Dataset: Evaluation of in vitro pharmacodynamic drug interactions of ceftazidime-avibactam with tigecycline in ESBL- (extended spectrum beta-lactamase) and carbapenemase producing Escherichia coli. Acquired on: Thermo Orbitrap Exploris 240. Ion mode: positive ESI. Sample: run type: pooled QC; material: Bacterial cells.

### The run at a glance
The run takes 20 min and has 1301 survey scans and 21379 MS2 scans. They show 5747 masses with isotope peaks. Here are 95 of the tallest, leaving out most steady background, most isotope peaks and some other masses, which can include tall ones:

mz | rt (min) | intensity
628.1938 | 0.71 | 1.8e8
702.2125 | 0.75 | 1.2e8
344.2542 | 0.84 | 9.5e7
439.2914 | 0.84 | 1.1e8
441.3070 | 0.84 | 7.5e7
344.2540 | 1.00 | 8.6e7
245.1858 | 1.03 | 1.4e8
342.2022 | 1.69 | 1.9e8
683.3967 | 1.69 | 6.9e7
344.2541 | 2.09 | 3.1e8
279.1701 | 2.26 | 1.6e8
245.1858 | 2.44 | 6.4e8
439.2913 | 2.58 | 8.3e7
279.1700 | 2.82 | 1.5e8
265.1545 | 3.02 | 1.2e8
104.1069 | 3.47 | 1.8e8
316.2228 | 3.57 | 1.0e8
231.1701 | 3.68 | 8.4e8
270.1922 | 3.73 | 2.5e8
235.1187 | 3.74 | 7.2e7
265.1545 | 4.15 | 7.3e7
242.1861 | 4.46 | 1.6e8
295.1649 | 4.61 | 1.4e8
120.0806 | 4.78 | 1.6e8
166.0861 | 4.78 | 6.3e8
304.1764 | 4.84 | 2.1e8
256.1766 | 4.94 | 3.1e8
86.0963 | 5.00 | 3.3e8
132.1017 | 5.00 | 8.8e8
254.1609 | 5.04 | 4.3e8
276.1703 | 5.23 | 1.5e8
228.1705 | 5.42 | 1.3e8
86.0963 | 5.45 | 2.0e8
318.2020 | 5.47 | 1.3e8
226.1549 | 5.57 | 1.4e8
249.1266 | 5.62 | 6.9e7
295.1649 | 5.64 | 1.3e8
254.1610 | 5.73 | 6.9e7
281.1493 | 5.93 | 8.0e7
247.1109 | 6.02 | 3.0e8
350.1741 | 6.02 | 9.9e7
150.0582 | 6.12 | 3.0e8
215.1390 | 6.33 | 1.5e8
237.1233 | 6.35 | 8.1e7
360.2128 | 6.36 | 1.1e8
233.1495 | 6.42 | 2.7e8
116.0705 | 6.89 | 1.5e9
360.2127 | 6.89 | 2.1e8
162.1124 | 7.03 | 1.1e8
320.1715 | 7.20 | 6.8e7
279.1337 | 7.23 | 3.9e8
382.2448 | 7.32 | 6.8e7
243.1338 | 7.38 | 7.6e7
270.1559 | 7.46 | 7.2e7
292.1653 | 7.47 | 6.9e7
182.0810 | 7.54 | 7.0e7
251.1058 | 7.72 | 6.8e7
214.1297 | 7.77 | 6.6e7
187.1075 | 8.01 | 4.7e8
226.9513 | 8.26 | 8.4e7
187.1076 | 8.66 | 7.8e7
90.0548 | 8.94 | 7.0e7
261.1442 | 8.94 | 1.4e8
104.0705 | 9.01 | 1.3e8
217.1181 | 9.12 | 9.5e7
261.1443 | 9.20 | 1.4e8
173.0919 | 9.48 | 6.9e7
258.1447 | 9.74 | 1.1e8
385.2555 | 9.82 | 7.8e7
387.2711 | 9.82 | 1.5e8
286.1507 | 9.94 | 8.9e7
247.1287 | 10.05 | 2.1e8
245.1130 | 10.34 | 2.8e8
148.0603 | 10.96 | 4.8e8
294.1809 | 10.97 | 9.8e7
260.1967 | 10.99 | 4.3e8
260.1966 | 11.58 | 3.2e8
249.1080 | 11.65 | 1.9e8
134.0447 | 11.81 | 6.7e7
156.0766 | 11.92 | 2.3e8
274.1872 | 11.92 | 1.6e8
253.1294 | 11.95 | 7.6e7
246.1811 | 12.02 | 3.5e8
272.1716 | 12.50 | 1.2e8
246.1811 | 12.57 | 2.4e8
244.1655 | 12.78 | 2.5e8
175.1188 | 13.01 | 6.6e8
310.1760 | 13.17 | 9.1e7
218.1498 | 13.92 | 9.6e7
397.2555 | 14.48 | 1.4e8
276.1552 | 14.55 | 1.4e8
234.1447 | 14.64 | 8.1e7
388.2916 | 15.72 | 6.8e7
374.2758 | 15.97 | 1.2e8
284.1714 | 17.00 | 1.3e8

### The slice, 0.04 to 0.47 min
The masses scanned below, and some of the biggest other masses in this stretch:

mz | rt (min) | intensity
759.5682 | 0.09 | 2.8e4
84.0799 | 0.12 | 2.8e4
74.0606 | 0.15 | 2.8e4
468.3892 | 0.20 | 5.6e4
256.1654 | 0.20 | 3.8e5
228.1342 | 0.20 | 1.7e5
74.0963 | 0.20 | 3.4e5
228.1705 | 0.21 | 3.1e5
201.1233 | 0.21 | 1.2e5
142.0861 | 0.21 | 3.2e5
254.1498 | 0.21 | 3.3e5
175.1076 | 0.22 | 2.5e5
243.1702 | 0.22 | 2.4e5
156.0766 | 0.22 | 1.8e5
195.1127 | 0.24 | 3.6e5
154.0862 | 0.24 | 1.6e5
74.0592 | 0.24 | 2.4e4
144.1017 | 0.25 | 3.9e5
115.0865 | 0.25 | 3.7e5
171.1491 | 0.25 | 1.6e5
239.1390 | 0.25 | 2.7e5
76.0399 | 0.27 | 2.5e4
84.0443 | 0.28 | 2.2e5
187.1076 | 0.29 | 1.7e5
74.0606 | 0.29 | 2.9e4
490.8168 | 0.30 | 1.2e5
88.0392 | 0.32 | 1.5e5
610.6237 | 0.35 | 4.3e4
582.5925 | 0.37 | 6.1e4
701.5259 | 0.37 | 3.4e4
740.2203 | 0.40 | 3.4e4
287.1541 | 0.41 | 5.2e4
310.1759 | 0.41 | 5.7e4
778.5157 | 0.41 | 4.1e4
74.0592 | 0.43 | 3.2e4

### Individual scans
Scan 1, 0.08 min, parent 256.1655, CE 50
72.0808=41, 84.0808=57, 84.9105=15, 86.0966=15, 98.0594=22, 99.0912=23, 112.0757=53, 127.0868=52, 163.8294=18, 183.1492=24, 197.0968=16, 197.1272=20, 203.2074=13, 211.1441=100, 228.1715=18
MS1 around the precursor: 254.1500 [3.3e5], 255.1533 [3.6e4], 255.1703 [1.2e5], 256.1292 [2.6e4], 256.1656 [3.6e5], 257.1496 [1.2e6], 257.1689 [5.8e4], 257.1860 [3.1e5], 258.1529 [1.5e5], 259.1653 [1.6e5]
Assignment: Ion formula C12H22N3O3+; adduct and structure open. (p = 0.99). Likely class: Carboxylic acids and derivatives.
Assigned peaks:
  228.1715: C11H22N3O2+ loss of CO
  211.1441: C11H19N2O2+ loss of CH3NO
  183.1492: C10H19N2O+ loss of C2H3NO2
  127.0868: C6H11N2O+ loss of C6H11NO2
  112.0757: C6H10NO+ loss of C6H12N2O2
  99.0912: C5H11N2+ loss of C7H11NO3
  98.0594: C5H8NO+ loss of C7H14N2O2
  86.0966: C5H12N+ loss of C7H10N2O3
  84.0808: C5H10N+ loss of C7H12N2O3
  72.0808: C4H10N+ loss of C8H12N2O3

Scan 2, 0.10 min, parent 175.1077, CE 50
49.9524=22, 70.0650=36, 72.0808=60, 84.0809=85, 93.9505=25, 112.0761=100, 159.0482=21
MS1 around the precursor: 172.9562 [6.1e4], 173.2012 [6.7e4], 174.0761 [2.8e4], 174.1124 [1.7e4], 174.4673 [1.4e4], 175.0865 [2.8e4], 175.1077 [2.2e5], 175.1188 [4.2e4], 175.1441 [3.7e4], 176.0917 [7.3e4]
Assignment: Ion formula C7H15N2O3+; adduct and structure open. (p = 0.99).
Assigned peaks:
  112.0761: C6H10NO+ loss of CH5NO2
  84.0809: C5H10N+ loss of C2H5NO3
  72.0808: C4H10N+ loss of C3H5NO3
  70.0650: C4H8N+ loss of C3H7NO3
Ranked candidates for C7H14N2O3 [M+H]+:
  N-epsilon-Formyl-L-lysine, NC(CCCCNC=O)C(=O)O (0.14)
  other (0.86)

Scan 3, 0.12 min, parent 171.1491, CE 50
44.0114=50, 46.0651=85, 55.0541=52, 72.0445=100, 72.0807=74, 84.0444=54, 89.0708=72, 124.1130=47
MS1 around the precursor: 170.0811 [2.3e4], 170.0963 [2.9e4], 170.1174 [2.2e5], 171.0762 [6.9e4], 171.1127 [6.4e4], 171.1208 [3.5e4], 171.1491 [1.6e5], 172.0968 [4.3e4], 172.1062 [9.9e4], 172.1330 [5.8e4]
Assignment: C9H19N2O+; most likely C9H18N2O as [M+H]+. No structure assigned. (p = 0.93).
Assigned peaks:
  89.0708: C3H9N2O+ loss of C6H10
  84.0444: C4H6NO+ loss of C5H13N
  72.0807: C4H10N+ loss of C5H9NO
  72.0445: C3H6NO+ loss of C6H13N
  55.0541: C4H7+ loss of C5H12N2O
  46.0651: C2H8N+ loss of C7H11NO

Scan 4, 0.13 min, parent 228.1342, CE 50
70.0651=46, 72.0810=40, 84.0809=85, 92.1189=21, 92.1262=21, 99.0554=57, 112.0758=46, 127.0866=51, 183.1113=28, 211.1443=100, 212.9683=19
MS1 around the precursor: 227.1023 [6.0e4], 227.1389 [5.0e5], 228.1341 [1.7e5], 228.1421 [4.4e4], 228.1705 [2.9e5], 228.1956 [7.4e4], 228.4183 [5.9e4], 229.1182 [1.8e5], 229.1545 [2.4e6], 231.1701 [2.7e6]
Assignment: Ion formula C10H18N3O3+; adduct and structure open. Another ion of the same compound would help confirm this. (p = 0.97) The spectrum may be mixed.
Assigned peaks:
  127.0866: C6H11N2O+ loss of C4H7NO2
  112.0758: C6H10NO+ loss of C4H8N2O2
  99.0554: C4H7N2O+ loss of C6H11NO2
  84.0809: C5H10N+ loss of C5H8N2O3
  72.0810: C4H10N+ loss of C6H8N2O3
  70.0651: C4H8N+ loss of C6H10N2O3

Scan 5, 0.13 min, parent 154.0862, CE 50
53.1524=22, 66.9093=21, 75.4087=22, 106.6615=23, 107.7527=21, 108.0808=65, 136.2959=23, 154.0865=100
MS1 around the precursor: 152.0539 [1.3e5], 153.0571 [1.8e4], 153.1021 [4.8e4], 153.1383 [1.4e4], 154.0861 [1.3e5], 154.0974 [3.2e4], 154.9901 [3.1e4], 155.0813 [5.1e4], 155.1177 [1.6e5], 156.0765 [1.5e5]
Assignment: Ion formula C8H12NO2+; adduct and structure open. A better scan would help confirm this.

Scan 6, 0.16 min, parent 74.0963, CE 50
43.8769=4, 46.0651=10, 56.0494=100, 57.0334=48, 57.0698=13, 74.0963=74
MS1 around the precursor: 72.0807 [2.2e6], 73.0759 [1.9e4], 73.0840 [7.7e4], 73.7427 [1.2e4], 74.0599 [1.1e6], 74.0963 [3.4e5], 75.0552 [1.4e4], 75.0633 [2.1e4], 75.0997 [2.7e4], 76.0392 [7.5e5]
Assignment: C4H12N+; most likely C4H11N as [M+H]+. No structure assigned. The spectrum may be mixed.

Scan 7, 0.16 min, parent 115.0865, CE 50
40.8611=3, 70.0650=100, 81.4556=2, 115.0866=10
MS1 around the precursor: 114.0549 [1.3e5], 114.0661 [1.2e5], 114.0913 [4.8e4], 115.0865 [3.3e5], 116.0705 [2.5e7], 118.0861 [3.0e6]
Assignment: C5H11N2O+; most likely C5H10N2O as [M+H]+. No structure assigned. A better scan would help confirm this. (p = 0.78).
Assigned peaks:
  115.0866: C5H11N2O+ (precursor)
  70.0650: C4H8N+ loss of CH3NO
Ranked candidates for C5H10N2O [M+H]+:
  prolinamide, NC(=O)C1CCCN1 (0.29)
  3-aminopiperidin-2-one, NC1CCCNC1=O (0.06)
  other (0.65)

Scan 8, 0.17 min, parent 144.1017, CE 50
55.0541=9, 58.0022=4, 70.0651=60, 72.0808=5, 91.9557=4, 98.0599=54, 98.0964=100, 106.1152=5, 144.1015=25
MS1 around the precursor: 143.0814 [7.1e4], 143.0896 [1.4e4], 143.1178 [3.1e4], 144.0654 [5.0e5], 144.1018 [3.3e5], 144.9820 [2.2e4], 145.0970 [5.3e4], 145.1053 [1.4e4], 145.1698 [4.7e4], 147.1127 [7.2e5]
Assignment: Ion formula C7H14NO2+; adduct and structure open. (p = 1.00).
Assigned peaks:
  144.1015: C7H14NO2+ (precursor)
  98.0964: C6H12N+ loss of CH2O2
  98.0599: C5H8NO+ loss of C2H6O
  72.0808: C4H10N+ loss of C3H4O2
  70.0651: C4H8N+ loss of C3H6O2
  55.0541: C4H7+ loss of C3H7NO2

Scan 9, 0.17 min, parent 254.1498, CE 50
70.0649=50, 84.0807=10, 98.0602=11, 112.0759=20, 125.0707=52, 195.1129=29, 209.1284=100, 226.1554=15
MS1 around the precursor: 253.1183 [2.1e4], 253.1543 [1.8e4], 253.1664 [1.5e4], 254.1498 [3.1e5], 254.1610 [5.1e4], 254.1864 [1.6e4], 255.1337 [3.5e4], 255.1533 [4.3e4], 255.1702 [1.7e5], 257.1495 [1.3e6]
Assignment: Ion formula C12H20N3O3+; adduct and structure open. (p = 0.92).
Assigned peaks:
  226.1554: C11H20N3O2+ loss of CO
  209.1284: C11H17N2O2+ loss of CH3NO
  195.1129: C10H15N2O2+ loss of C2H5NO
  125.0707: C6H9N2O+ loss of C6H11NO2
  112.0759: C6H10NO+ loss of C6H10N2O2
  98.0602: C5H8NO+ loss of C7H12N2O2
  84.0807: C5H10N+ loss of C7H10N2O3
  70.0649: C4H8N+ loss of C8H12N2O3

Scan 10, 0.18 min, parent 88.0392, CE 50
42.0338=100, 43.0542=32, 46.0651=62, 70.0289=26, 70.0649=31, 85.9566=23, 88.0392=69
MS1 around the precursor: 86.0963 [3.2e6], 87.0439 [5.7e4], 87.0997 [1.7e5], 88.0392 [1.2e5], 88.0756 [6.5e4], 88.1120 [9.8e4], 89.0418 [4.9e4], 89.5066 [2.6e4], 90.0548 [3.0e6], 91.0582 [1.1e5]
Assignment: Neutral losses: CH2O2 to 42.0338. Fragments with one fitting formula: 70.0289 C3H4NO+, 42.0338 C2H4N+. The spectrum may be mixed.

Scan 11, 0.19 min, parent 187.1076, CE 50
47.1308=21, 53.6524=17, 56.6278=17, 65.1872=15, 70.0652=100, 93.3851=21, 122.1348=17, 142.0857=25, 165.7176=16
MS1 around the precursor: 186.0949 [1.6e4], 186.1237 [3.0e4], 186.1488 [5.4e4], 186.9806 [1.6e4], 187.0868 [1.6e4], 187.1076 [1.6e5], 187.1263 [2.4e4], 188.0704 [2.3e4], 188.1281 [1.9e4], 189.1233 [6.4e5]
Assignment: C8H15N2O3+; most likely C8H14N2O3 as [M+H]+. No structure assigned. (p = 0.85).
Assigned peaks:
  142.0857: C7H12NO2+ loss of CH3NO
  70.0652: C4H8N+ loss of C4H7NO3
Ranked candidates for C8H14N2O3 [M+H]+:
  Alanyl-proline, CC(N)C(=O)N1CCCC1C(=O)O (0.32)
  other (0.68)

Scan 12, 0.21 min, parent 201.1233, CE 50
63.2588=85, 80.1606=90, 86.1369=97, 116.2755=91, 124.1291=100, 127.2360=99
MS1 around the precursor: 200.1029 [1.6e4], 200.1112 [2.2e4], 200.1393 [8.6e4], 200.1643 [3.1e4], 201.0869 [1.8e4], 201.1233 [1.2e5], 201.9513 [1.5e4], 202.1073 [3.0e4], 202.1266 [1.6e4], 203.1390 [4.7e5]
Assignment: Tentative composition C9H17N2O3+. A better scan would help confirm this. Some main peaks are unassigned, so the spectrum may be mixed.

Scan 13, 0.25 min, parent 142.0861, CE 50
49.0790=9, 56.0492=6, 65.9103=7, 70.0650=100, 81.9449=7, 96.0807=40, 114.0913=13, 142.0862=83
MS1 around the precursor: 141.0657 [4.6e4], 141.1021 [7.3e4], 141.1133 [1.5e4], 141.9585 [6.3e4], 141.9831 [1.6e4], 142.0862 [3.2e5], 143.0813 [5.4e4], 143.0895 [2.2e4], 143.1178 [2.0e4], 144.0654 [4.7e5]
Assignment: Ion formula C7H12NO2+; adduct and structure open. (p = 1.00).
Assigned peaks:
  142.0862: C7H12NO2+ (precursor)
  114.0913: C6H12NO+ loss of CO
  96.0807: C6H10N+ loss of CH2O2
  70.0650: C4H8N+ loss of C3H4O2
  56.0492: C3H6N+ loss of C4H6O2

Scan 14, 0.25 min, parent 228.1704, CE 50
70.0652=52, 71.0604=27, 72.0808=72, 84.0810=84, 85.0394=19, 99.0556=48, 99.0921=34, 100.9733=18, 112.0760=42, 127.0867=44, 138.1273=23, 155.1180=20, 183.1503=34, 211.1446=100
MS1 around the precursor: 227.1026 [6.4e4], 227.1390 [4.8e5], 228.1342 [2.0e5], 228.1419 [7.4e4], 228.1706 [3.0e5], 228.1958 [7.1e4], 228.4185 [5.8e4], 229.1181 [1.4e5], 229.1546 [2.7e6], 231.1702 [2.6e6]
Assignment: Ion formula C11H22N3O2+; adduct and structure open. (p = 0.97).
Assigned peaks:
  211.1446: C11H19N2O2+ loss of NH3
  155.1180: C8H15N2O+ loss of C3H7NO
  138.1273: C9H16N+ loss of C2H6N2O2
  127.0867: C6H11N2O+ loss of C5H11NO
  112.0760: C6H10NO+ loss of C5H12N2O
  99.0921: C5H11N2+ loss of C6H11NO2
  99.0556: C4H7N2O+ loss of C7H15NO
  85.0394: C3H5N2O+ loss of C8H17NO
  84.0810: C5H10N+ loss of C6H12N2O2
  72.0808: C4H10N+ loss of C7H12N2O2
  71.0604: C3H7N2+ loss of C8H15NO2
  70.0652: C4H8N+ loss of C7H14N2O2

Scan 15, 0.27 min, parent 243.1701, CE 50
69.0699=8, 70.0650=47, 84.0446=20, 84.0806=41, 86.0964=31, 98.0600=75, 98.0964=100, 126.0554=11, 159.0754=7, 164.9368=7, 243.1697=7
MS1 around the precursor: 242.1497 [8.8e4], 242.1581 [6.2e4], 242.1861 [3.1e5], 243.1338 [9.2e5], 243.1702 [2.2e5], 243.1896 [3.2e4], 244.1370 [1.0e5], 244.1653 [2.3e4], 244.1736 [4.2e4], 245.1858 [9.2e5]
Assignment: Ion formula C12H23N2O3+; adduct and structure open. (p = 0.96).
Assigned peaks:
  243.1697: C12H23N2O3+ (precursor)
  159.0754: C6H11N2O3+ loss of C6H12
  126.0554: C6H8NO2+ loss of C6H15NO
  98.0964: C6H12N+ loss of C6H11NO3
  98.0600: C5H8NO+ loss of C7H15NO2
  86.0964: C5H12N+ loss of C7H11NO3
  84.0806: C5H10N+ loss of C7H13NO3
  84.0446: C4H6NO+ loss of C8H17NO2
  70.0650: C4H8N+ loss of C8H15NO3
  69.0699: C5H9+ loss of C7H14N2O3

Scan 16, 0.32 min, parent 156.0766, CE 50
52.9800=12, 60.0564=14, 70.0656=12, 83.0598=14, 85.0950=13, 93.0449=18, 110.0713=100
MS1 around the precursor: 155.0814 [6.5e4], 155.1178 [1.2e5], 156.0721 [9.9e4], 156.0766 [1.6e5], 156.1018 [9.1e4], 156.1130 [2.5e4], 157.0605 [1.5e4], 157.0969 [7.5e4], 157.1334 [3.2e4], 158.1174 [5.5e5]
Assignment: C6H10N3O2+; most likely C6H9N3O2 as [M+H]+. No structure assigned. (p = 0.97). Likely class: Carboxylic acids and derivatives.
Assigned peaks:
  110.0713: C5H8N3+ loss of CH2O2
  93.0449: C5H5N2+ loss of CH5NO2
  83.0598: C4H7N2+ loss of C2H3NO2
  70.0656: C4H8N+ loss of C2H2N2O2
Ranked candidates for C6H9N3O2 [M+H]+:
  histidine, NC(Cc1c[nH]cn1)C(=O)O (0.44)
  other (0.56)

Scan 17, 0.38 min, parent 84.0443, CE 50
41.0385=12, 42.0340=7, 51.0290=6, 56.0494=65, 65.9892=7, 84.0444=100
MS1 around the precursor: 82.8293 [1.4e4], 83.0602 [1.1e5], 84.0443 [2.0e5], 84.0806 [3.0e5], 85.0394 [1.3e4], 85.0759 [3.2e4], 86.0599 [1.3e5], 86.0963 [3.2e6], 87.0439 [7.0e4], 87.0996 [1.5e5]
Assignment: Ion formula C4H6NO+; adduct and structure open. May be an in-source fragment. (p = 1.00).
Assigned peaks:
  84.0444: C4H6NO+ (precursor)
  56.0494: C3H6N+ loss of CO
  42.0340: C2H4N+ loss of C2H2O
  41.0385: C3H5+ loss of HNCO

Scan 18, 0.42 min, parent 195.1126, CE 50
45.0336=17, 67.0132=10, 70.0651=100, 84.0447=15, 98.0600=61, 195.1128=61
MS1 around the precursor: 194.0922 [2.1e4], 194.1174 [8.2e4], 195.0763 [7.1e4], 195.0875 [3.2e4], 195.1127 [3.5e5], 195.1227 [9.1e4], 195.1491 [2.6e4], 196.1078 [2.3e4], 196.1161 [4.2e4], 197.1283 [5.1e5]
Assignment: Ion formula C10H15N2O2+; adduct and structure open. (p = 0.99).
Assigned peaks:
  195.1128: C10H15N2O2+ (precursor)
  98.0600: C5H8NO+ loss of C5H7NO
  84.0447: C4H6NO+ loss of C6H9NO
  70.0651: C4H8N+ loss of C6H7NO2
  45.0336: C2H5O+ loss of C8H10N2O

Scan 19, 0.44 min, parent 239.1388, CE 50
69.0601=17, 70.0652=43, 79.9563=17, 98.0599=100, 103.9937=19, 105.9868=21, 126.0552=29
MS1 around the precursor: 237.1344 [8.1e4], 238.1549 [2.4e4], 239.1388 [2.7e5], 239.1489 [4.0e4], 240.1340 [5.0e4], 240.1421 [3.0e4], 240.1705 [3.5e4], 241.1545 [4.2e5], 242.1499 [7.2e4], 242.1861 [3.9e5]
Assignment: Ion formula C12H19N2O3+; adduct and structure open. (p = 0.99).
Assigned peaks:
  126.0552: C6H8NO2+ loss of C6H11NO
  98.0599: C5H8NO+ loss of C7H11NO2
  70.0652: C4H8N+ loss of C8H11NO3
Ranked candidates for C12H18N2O3 [M+H]+:
  O=C1CCCN1CC(=O)N1CC(O)(C2CC2)C1 (0.13)
  other (0.87)

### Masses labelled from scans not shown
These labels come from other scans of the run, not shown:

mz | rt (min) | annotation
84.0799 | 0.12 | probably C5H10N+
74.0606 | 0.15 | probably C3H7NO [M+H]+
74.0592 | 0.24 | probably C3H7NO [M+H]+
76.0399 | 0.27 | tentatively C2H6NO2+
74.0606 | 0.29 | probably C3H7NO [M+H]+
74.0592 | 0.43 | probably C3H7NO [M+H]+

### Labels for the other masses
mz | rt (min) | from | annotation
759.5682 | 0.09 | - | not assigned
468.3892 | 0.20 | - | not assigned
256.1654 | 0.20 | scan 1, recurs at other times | C12H22N3O3+ (perhaps background, or a peak's tail)
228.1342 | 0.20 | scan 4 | probably C10H18N3O3+ (the spectrum may be mixed)
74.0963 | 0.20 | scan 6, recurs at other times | probably C4H11N [M+H]+ (the spectrum may be mixed) (perhaps background, or a peak's tail)
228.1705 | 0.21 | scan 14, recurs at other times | C11H22N3O2+ (perhaps background, or a peak's tail)
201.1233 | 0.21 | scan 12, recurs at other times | tentatively C9H17N2O3+ (the spectrum may be mixed) (perhaps background, or a peak's tail)
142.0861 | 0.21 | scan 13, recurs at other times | C7H12NO2+ (perhaps background, or a peak's tail)
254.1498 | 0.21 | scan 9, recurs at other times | C12H20N3O3+ (perhaps background, or a peak's tail)
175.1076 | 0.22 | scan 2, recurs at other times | C7H15N2O3+ (perhaps background, or a peak's tail)
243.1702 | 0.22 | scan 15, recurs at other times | C12H23N2O3+ (perhaps background, or a peak's tail)
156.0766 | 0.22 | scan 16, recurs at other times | probably C6H9N3O2 [M+H]+ (perhaps background, or a peak's tail)
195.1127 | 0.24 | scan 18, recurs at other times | C10H15N2O2+ (perhaps background, or a peak's tail)
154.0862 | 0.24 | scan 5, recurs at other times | probably C8H12NO2+ (perhaps background, or a peak's tail)
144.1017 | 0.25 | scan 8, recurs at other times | C7H14NO2+ (perhaps background, or a peak's tail)
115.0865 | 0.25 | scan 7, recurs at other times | probably C5H10N2O [M+H]+ (perhaps background, or a peak's tail)
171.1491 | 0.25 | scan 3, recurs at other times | probably C9H18N2O [M+H]+ (perhaps background, or a peak's tail)
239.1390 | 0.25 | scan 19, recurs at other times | C12H19N2O3+ (perhaps background, or a peak's tail)
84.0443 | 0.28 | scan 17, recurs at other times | C4H6NO+ (perhaps background, or a peak's tail)
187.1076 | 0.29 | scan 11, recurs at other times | probably C8H14N2O3 [M+H]+ (perhaps background, or a peak's tail)
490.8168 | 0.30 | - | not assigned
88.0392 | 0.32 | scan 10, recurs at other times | not assigned (perhaps background, or a peak's tail)
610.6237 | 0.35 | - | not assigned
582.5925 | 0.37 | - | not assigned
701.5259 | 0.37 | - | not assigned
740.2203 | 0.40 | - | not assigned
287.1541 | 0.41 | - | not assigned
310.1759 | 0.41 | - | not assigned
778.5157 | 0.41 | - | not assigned